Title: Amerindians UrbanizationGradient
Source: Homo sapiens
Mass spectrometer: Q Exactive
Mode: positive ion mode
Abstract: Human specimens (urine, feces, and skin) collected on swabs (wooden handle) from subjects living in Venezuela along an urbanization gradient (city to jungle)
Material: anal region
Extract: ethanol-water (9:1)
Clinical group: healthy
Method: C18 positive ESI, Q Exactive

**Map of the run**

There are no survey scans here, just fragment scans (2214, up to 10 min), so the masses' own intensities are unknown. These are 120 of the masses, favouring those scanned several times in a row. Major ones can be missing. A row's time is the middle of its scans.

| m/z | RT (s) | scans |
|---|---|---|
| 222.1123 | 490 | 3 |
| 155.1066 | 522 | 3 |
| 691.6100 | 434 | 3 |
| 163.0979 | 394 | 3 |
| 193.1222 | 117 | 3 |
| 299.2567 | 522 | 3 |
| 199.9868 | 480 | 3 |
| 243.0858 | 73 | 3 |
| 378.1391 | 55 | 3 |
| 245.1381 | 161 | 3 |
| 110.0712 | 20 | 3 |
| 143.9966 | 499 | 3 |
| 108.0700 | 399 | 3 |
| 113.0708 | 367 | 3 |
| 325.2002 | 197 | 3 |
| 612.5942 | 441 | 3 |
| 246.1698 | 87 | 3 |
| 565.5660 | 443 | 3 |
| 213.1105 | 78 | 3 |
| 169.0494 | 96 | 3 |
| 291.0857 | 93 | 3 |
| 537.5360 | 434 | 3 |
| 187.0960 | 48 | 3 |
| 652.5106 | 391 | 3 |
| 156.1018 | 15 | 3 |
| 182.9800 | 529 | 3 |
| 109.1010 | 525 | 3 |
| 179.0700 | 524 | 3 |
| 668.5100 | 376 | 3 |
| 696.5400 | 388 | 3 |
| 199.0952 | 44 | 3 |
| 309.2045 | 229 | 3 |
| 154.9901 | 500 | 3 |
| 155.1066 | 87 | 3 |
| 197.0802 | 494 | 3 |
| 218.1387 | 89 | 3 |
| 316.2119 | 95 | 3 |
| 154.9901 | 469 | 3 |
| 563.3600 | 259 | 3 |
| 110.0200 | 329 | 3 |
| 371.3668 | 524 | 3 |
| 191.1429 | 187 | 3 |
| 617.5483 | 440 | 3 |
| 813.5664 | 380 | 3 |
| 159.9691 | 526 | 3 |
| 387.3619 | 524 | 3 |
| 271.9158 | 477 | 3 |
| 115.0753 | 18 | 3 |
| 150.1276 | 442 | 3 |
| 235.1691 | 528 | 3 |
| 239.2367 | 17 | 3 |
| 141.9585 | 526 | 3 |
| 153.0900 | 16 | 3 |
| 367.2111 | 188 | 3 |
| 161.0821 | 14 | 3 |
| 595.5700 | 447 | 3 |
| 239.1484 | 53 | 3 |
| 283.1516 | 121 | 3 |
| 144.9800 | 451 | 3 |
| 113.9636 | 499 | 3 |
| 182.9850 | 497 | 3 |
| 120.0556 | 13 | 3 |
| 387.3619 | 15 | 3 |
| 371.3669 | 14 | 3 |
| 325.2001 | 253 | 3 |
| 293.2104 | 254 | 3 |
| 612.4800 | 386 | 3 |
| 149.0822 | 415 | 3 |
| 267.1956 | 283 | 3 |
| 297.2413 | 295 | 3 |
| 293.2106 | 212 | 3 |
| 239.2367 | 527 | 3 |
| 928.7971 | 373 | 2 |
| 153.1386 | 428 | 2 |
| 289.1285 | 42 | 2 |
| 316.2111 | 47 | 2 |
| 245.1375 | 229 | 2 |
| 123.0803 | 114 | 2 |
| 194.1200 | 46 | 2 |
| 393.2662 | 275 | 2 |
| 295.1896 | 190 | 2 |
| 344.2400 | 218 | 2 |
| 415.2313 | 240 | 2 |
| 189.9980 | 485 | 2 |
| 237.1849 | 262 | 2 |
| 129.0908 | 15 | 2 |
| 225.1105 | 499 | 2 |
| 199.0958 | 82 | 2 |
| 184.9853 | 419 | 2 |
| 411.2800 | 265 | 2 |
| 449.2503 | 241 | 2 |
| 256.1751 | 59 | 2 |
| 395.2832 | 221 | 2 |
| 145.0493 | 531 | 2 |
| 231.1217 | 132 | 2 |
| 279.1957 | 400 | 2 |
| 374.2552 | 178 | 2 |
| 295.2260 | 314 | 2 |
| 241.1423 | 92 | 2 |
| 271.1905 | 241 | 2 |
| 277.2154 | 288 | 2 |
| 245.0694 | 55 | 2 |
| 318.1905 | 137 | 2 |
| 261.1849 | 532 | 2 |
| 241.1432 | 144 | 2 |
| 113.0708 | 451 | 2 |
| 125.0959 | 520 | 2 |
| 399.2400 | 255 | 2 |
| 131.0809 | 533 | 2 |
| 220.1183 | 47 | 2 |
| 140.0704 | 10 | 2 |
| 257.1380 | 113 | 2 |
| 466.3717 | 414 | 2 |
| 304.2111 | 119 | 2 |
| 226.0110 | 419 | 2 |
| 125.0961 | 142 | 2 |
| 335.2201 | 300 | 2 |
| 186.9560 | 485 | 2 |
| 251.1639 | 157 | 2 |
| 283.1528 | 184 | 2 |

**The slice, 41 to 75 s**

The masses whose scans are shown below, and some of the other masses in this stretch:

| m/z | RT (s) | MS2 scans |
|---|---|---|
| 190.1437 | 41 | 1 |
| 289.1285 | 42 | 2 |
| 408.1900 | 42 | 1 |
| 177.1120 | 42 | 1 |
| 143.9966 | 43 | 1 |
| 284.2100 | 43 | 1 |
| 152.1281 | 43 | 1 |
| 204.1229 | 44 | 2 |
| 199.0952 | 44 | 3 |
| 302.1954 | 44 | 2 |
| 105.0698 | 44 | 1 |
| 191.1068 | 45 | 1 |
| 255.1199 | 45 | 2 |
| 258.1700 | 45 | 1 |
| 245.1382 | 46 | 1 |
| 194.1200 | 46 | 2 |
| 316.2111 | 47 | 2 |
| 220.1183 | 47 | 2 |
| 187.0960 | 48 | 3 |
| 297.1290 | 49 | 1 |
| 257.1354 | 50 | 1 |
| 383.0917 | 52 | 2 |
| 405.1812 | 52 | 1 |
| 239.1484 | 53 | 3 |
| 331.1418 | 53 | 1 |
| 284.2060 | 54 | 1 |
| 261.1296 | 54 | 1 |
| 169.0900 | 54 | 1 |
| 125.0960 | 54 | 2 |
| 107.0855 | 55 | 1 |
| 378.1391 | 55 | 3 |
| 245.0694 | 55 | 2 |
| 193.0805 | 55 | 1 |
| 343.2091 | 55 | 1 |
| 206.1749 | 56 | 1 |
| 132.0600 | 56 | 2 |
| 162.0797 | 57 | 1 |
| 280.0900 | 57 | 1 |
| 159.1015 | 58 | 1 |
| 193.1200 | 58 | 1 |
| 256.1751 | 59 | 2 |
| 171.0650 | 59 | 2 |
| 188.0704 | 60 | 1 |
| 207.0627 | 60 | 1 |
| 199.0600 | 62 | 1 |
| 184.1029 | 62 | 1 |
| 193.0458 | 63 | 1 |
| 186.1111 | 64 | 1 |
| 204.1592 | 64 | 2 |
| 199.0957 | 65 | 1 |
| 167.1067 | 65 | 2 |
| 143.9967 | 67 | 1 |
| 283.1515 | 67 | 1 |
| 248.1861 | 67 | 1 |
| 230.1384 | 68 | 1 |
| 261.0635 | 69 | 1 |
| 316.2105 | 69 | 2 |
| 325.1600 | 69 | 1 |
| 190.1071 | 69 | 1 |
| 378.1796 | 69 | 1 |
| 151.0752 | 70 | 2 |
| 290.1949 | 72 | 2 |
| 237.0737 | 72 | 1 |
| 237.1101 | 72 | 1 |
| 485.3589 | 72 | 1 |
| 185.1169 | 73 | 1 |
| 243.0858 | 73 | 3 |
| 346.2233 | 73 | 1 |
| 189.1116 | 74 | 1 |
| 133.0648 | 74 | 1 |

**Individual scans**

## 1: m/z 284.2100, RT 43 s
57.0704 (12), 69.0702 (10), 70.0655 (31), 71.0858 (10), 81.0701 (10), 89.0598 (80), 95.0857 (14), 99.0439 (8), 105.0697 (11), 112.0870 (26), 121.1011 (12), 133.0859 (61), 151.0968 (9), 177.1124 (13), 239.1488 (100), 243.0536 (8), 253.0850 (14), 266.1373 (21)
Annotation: By mass alone: 105.0697 C8H9+, 95.0857 C7H11+, 71.0858 C5H11+, 70.0655 C4H8N+, 57.0704 C4H9+. Formula: undetermined. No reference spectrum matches.

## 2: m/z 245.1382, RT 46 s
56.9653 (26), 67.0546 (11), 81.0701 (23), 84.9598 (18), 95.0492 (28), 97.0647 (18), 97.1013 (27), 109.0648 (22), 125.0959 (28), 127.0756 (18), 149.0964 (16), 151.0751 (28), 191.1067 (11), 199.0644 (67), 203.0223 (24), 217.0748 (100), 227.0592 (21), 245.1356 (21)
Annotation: Mass differences fit 3 H2O to 191.1067. Tentative composition C12H21O5+. This ion alone may not settle the call. (p = 0.89)

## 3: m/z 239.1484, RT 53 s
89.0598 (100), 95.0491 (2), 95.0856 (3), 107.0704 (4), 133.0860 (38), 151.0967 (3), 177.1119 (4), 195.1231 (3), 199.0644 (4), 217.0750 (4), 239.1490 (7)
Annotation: [M+H]+ of C10H22O6, probably pentaethylene glycol, OCCOCCOCCOCCOCCO. (p = 0.88). Likely class: Organooxygen compounds.
Structure candidates for C10H22O6 [M+H]+, most likely first:
pentaethylene glycol, OCCOCCOCCOCCOCCO: 0.88
other: 0.12

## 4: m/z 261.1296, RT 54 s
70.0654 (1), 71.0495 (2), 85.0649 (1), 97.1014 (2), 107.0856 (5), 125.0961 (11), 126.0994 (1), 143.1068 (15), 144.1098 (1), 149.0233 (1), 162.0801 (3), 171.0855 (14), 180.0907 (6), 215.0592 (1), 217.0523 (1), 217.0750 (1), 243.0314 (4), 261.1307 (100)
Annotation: Comes out with scan 3, and together they fit one molecule, C10H22O6, as [M+H]+ there and [M+Na]+ here. The ion is then C10H22NaO6+.

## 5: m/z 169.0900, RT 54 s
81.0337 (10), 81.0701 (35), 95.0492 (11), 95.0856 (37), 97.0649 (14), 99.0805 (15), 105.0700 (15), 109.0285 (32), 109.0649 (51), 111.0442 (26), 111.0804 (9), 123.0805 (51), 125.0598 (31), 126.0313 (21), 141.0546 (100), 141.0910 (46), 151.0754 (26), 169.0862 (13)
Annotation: Formula: undetermined. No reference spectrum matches.

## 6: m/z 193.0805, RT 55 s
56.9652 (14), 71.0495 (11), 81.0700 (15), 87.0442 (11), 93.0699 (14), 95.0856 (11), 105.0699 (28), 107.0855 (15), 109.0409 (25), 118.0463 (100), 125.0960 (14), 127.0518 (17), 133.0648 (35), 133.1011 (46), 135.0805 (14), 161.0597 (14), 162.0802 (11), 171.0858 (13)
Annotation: By mass alone: 107.0855 C8H11+, 105.0699 C8H9+, 93.0699 C7H9+, 87.0442 C4H7O2+, 81.0700 C6H9+. Formula: undetermined. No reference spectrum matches.

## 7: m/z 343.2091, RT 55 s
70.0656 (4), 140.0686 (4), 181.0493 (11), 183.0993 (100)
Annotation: Tentative composition C16H32NaO6+. (p = 0.85)

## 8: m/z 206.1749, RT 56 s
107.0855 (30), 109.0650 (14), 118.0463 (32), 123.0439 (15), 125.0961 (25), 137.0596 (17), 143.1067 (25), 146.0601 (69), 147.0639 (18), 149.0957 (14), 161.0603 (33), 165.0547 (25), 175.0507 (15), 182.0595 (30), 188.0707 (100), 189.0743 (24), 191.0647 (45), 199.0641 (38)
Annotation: Tentative composition C10H24NO3+. Much of the strong signal is not assigned to this ion.

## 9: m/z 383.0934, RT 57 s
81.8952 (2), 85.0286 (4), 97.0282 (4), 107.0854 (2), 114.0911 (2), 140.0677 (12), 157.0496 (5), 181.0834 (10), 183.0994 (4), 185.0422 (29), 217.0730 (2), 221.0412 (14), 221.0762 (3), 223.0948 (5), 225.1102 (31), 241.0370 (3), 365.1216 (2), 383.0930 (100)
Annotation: Mass differences fit C6H10O5 to 221.0412. Composition C15H20NaO10+; not identified further. (p = 0.98)

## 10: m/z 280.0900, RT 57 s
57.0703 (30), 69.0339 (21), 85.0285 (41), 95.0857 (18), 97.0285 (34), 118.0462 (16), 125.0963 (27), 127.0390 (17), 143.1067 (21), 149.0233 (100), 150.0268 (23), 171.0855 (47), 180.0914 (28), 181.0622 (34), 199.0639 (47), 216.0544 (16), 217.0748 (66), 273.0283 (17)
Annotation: By mass alone: 97.0285 C5H5O2+, 85.0285 C4H5O2+, 69.0339 C4H5O+, 57.0703 C4H9+. Formula: undetermined. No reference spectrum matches.

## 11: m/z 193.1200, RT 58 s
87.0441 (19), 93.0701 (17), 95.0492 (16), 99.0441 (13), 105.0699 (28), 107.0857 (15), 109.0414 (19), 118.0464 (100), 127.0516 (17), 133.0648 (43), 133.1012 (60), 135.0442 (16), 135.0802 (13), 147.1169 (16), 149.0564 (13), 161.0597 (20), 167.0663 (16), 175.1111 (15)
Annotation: By mass alone: 87.0441 C4H7O2+. Formula: undetermined. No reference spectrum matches.

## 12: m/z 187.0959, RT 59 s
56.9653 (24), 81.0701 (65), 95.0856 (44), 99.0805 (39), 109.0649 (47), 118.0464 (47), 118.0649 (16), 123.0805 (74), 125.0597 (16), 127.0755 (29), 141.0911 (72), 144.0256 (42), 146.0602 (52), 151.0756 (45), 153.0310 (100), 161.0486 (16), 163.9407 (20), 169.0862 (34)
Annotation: Mass differences fit H2O to 169.0862, 2 H2O to 151.0756, CH2O2 to 141.0911, C2H4O2 to 127.0755. Ion C9H15O4+, likely [M+H]+ of C9H14O4; structure open. (p = 0.95)

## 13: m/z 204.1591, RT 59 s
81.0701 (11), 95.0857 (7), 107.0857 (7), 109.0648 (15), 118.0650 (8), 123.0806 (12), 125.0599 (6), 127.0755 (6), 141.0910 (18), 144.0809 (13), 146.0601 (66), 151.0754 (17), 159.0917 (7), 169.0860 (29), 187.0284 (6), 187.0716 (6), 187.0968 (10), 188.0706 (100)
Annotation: Tentative composition C10H22NO3+. A better scan would help confirm this. Much of the strong signal is not assigned to this ion.

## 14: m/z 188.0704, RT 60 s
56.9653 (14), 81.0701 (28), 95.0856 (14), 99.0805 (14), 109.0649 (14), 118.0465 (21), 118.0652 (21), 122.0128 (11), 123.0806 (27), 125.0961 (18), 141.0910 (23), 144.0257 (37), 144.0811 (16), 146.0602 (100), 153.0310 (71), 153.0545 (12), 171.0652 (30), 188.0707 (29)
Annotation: Mass differences fit C2H2O to 146.0602, CO2 to 144.0811. Tentative composition C11H10NO2+.

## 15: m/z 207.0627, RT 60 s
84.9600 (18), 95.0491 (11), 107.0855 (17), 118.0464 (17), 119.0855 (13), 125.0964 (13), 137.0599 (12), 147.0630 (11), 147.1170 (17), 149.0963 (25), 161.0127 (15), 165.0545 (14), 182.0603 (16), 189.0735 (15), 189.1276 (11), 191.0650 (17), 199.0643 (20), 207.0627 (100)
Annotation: Composition C9H12NaO4+; not identified further. This ion alone may not settle the call.

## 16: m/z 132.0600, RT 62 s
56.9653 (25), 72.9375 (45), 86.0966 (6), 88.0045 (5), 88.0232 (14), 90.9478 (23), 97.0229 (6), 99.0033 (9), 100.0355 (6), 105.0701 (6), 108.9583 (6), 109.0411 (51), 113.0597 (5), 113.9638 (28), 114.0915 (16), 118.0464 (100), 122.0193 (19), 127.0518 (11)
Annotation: Formula: undetermined. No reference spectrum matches.

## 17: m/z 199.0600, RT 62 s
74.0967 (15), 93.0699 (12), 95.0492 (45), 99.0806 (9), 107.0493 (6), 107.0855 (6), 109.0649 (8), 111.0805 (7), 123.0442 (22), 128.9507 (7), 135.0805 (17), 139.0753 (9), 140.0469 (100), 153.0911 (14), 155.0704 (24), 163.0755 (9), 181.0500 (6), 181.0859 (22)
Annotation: Mass differences fit CO2 to 155.0704. Tentatively Syringic acid, COc1cc(C(=O)O)cc(OC)c1O or a related isomer (C9H10O5, [M+H]+). (p = 0.52). Likely class: Benzene and substituted derivatives.
Structure candidates for C9H10O5 [M+H]+, most likely first:
Syringic acid, COc1cc(C(=O)O)cc(OC)c1O: 0.16
3-Hydroxy-4,5-dimethoxybenzoic acid, COc1cc(C(=O)O)cc(O)c1OC: 0.16
other: 0.68

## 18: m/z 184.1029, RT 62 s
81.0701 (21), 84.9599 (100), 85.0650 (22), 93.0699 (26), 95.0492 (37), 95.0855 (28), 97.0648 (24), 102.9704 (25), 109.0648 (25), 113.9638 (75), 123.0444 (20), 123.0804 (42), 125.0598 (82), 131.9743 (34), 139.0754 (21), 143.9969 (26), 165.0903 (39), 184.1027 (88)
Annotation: Formula: undetermined. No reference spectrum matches.

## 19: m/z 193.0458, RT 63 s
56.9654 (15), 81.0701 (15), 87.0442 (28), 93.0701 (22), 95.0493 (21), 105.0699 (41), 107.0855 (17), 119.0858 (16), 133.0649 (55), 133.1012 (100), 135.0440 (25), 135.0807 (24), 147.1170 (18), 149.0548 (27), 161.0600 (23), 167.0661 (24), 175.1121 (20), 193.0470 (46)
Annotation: Tentative composition C8H10NaO4+. This ion alone may not settle the call.

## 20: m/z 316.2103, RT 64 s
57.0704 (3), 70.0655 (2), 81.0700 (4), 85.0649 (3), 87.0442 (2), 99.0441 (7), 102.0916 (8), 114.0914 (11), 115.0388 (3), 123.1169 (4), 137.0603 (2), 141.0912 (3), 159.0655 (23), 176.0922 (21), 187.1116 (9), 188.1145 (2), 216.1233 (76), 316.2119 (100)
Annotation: Tentatively COC(=O)CCC(=O)OCCN1C(C)(C)CC(O)CC1(C)C (C16H29NO5, [M+H]+). (p = 0.62).
Structure candidates for C16H29NO5 [M+H]+, most likely first:
COC(=O)CCC(=O)OCCN1C(C)(C)CC(O)CC1(C)C: 0.62
C=C(CC(=O)OC)OOCCN1C(C)(C)CC(O)CC1(C)C: 0.06
COC(=O)CCC(=O)OCCN1C(C)(C)CCC(O)C1(C)C: 0.03
other: 0.29

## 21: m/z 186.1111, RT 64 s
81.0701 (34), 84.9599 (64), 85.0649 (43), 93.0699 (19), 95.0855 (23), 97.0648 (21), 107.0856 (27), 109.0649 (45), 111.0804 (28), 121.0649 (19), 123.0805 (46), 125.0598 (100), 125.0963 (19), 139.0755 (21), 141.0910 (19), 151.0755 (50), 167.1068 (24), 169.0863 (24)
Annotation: Mass differences fit H2O + NH3 to 151.0755, CH3NO to 141.0910, C2H5NO2 to 111.0804. Tentative composition C9H16NO3+. A better scan would help confirm this. (p = 0.56)

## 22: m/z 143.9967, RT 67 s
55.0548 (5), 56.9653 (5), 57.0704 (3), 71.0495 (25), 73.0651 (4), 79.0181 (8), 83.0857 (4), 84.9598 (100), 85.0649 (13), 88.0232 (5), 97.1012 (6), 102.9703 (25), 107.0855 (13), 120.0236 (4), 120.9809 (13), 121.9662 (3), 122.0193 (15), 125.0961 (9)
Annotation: Reads as calcium adduct ion (CaC3H6NO3+). (p = 0.54)

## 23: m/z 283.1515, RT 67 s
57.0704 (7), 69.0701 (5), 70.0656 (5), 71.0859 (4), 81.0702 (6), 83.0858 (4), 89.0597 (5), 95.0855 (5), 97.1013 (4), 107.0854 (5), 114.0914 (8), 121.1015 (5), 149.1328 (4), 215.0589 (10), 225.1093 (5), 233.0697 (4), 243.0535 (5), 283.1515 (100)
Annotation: By mass alone: 107.0854 C8H11+, 89.0597 C4H9O2+, 81.0702 C6H9+, 69.0701 C5H9+, 57.0704 C4H9+. Formula: undetermined. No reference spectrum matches.

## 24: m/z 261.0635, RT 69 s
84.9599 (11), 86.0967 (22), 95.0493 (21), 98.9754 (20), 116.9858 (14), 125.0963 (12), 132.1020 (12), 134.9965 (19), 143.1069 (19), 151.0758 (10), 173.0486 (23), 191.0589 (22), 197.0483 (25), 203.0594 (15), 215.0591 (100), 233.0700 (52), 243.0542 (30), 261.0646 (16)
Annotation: Likely metal adduct ion. (p = 0.63)

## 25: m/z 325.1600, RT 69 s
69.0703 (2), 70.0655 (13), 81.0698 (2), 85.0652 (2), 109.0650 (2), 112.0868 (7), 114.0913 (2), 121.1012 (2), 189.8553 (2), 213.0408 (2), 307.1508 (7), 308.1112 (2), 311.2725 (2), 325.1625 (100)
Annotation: Mass differences fit H2O to 307.1508. By mass alone: 112.0868 C5H10N3+, 109.0650 C7H9O+, 81.0698 C6H9+, 70.0655 C4H8N+, 69.0703 C5H9+. Candidate ion formulas, none certain: C13H21N6O4+ 0.33. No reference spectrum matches.

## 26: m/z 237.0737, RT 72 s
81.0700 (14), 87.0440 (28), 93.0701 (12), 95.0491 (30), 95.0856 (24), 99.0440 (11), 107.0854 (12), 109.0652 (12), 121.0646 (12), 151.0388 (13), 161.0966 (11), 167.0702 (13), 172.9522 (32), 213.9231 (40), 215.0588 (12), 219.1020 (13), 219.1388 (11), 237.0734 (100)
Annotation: Ion C10H14NaO5+, likely [M+Na]+ of C10H14O5; structure open. A better scan would help confirm this. (p = 0.83)

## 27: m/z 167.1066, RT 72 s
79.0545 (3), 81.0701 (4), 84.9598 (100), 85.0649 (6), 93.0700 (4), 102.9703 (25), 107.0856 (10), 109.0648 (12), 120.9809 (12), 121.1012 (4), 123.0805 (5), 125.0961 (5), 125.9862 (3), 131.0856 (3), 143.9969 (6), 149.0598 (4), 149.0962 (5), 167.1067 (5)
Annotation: Mass differences fit C2H4O2 to 107.0856. Ion C10H15O2+, likely [M+H]+ of C10H14O2; structure open. Much of the strong signal is not assigned to this ion.

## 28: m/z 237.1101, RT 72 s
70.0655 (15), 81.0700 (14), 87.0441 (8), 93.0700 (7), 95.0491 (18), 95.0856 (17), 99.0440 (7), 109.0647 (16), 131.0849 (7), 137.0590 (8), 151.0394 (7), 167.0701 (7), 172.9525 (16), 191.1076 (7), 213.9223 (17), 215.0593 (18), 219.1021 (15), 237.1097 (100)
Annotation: By mass alone: 95.0856 C7H11+, 93.0700 C7H9+, 87.0441 C4H7O2+, 81.0700 C6H9+, 70.0655 C4H8N+. Formula: undetermined. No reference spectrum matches.

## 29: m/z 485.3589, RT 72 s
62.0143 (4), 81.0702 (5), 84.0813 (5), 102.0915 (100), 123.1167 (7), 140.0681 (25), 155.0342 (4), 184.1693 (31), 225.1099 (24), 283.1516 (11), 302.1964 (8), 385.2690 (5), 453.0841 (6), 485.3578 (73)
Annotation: Tentatively CC1(C)CC(OC(=O)CCC(=O)OC2CC(C)(C)N(CCO)C(C)(C)C2)CC(C)(C)N1CCO or a related isomer (C26H48N2O6, [M+H]+). (p = 0.52).
Structure candidates for C26H48N2O6 [M+H]+, most likely first:
CC1(C)CC(OC(=O)CCC(=O)OC2CC(C)(C)N(CCO)C(C)(C)C2)CC(C)(C)N1CCO: 0.39
CCON1C(C)(C)CC(OC(=O)CCC(=O)OC2CC(C)(C)N(OCC)C(C)(C)C2)CC1(C)C: 0.06
other: 0.55

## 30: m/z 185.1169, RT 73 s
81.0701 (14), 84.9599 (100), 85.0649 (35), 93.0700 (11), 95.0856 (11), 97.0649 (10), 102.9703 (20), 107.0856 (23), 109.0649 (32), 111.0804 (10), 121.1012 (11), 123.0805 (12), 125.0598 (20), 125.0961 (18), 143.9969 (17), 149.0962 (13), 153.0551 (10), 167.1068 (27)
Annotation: Mass differences fit H2O to 167.1068. Ion C10H17O3+, likely [M+H]+ of C10H16O3; structure open. (p = 0.85)

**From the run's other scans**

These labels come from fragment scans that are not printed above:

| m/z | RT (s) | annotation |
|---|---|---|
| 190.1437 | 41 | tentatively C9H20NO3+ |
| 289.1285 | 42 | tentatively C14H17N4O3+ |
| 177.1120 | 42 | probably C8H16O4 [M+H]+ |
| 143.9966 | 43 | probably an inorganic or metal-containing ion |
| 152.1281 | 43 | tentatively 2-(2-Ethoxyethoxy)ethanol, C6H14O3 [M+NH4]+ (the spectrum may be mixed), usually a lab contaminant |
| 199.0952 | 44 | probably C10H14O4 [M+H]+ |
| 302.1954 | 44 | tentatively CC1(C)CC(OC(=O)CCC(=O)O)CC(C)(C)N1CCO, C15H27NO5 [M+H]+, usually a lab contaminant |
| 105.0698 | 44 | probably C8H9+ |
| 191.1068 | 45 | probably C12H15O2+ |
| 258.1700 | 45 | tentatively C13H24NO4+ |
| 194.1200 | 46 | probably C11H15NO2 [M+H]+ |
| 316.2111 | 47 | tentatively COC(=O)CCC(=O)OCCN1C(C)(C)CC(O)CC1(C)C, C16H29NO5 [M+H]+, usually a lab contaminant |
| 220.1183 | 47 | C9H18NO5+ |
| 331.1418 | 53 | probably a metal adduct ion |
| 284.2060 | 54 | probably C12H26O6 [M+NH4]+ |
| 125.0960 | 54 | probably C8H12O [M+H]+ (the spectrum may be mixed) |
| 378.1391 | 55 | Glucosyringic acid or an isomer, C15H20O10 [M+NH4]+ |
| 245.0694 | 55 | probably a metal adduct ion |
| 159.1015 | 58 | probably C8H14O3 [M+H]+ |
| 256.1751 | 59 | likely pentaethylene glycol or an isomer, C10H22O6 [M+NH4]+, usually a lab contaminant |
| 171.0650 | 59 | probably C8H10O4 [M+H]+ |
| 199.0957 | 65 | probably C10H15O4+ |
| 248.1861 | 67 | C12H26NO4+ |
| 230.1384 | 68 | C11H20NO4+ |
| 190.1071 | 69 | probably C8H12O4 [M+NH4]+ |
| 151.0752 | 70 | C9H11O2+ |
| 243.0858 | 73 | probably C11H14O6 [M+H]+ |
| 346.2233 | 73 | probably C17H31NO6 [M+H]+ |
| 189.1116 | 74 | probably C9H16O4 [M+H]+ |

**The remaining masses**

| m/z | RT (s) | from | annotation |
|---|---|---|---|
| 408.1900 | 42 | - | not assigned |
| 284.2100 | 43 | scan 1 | not assigned |
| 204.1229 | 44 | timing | probably [M+NH4]+ of the molecule that gives 187.0960 (C9H14O4) |
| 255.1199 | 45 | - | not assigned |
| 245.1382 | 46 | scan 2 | tentatively C12H21O5+ |
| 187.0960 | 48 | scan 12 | probably C9H14O4 [M+H]+ |
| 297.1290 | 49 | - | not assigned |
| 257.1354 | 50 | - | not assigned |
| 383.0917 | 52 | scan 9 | C15H20NaO10+ |
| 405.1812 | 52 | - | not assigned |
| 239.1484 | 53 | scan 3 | likely pentaethylene glycol, C10H22O6 [M+H]+, usually a lab contaminant |
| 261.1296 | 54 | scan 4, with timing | probably [M+Na]+ of the molecule that gives 239.1484 (likely pentaethylene glycol), usually a lab contaminant |
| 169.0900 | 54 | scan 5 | not assigned |
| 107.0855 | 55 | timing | probably [M+H-H2O]+ of the molecule that gives 125.0960 (C8H12O) |
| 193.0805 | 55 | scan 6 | not assigned |
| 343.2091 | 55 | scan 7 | tentatively C16H32NaO6+ |
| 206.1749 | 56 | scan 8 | tentatively C10H24NO3+ (the spectrum may be mixed) |
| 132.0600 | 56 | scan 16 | not assigned |
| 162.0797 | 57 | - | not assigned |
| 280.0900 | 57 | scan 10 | not assigned |
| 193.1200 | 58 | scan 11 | not assigned |
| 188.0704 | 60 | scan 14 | tentatively C11H10NO2+ |
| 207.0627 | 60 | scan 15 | probably C9H12NaO4+ |
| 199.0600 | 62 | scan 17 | tentatively Syringic acid or an isomer, C9H10O5 [M+H]+ |
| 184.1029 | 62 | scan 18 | not assigned |
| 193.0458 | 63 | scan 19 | tentatively C8H10NaO4+ |
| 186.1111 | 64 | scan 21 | tentatively C9H16NO3+ |
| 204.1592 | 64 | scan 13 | tentatively C10H22NO3+ (the spectrum may be mixed) |
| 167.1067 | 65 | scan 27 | probably C10H14O2 [M+H]+ (the spectrum may be mixed) |
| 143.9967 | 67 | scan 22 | probably a calcium adduct ion |
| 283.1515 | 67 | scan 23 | not assigned |
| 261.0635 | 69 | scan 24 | probably a metal adduct ion |
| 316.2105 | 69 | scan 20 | tentatively COC(=O)CCC(=O)OCCN1C(C)(C)CC(O)CC1(C)C, C16H29NO5 [M+H]+, usually a lab contaminant |
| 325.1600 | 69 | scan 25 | not assigned |
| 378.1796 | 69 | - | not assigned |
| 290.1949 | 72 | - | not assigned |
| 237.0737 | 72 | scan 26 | probably C10H14O5 [M+Na]+ |
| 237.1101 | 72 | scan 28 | not assigned |
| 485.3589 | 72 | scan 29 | tentatively CC1(C)CC(OC(=O)CCC(=O)OC2CC(C)(C)N(CCO)C(C)(C)C2)CC(C)(C)N1CCO or an isomer, C26H48N2O6 [M+H]+, usually a lab contaminant |
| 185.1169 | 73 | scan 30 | probably C10H16O3 [M+H]+ |
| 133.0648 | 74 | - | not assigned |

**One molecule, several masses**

- At 48 s, 2 masses probably come from one molecule, C9H14O4: 187.0960 [M+H]+ and 204.1229 [M+NH4]+.
- At 53 s, 2 masses probably come from one molecule, likely pentaethylene glycol (C10H22O6), usually a lab contaminant: 239.1484 [M+H]+ and 261.1296 [M+Na]+.
- At 54 s, 2 masses probably come from one molecule, C8H12O: 125.0960 [M+H]+ and 107.0855 [M+H-H2O]+.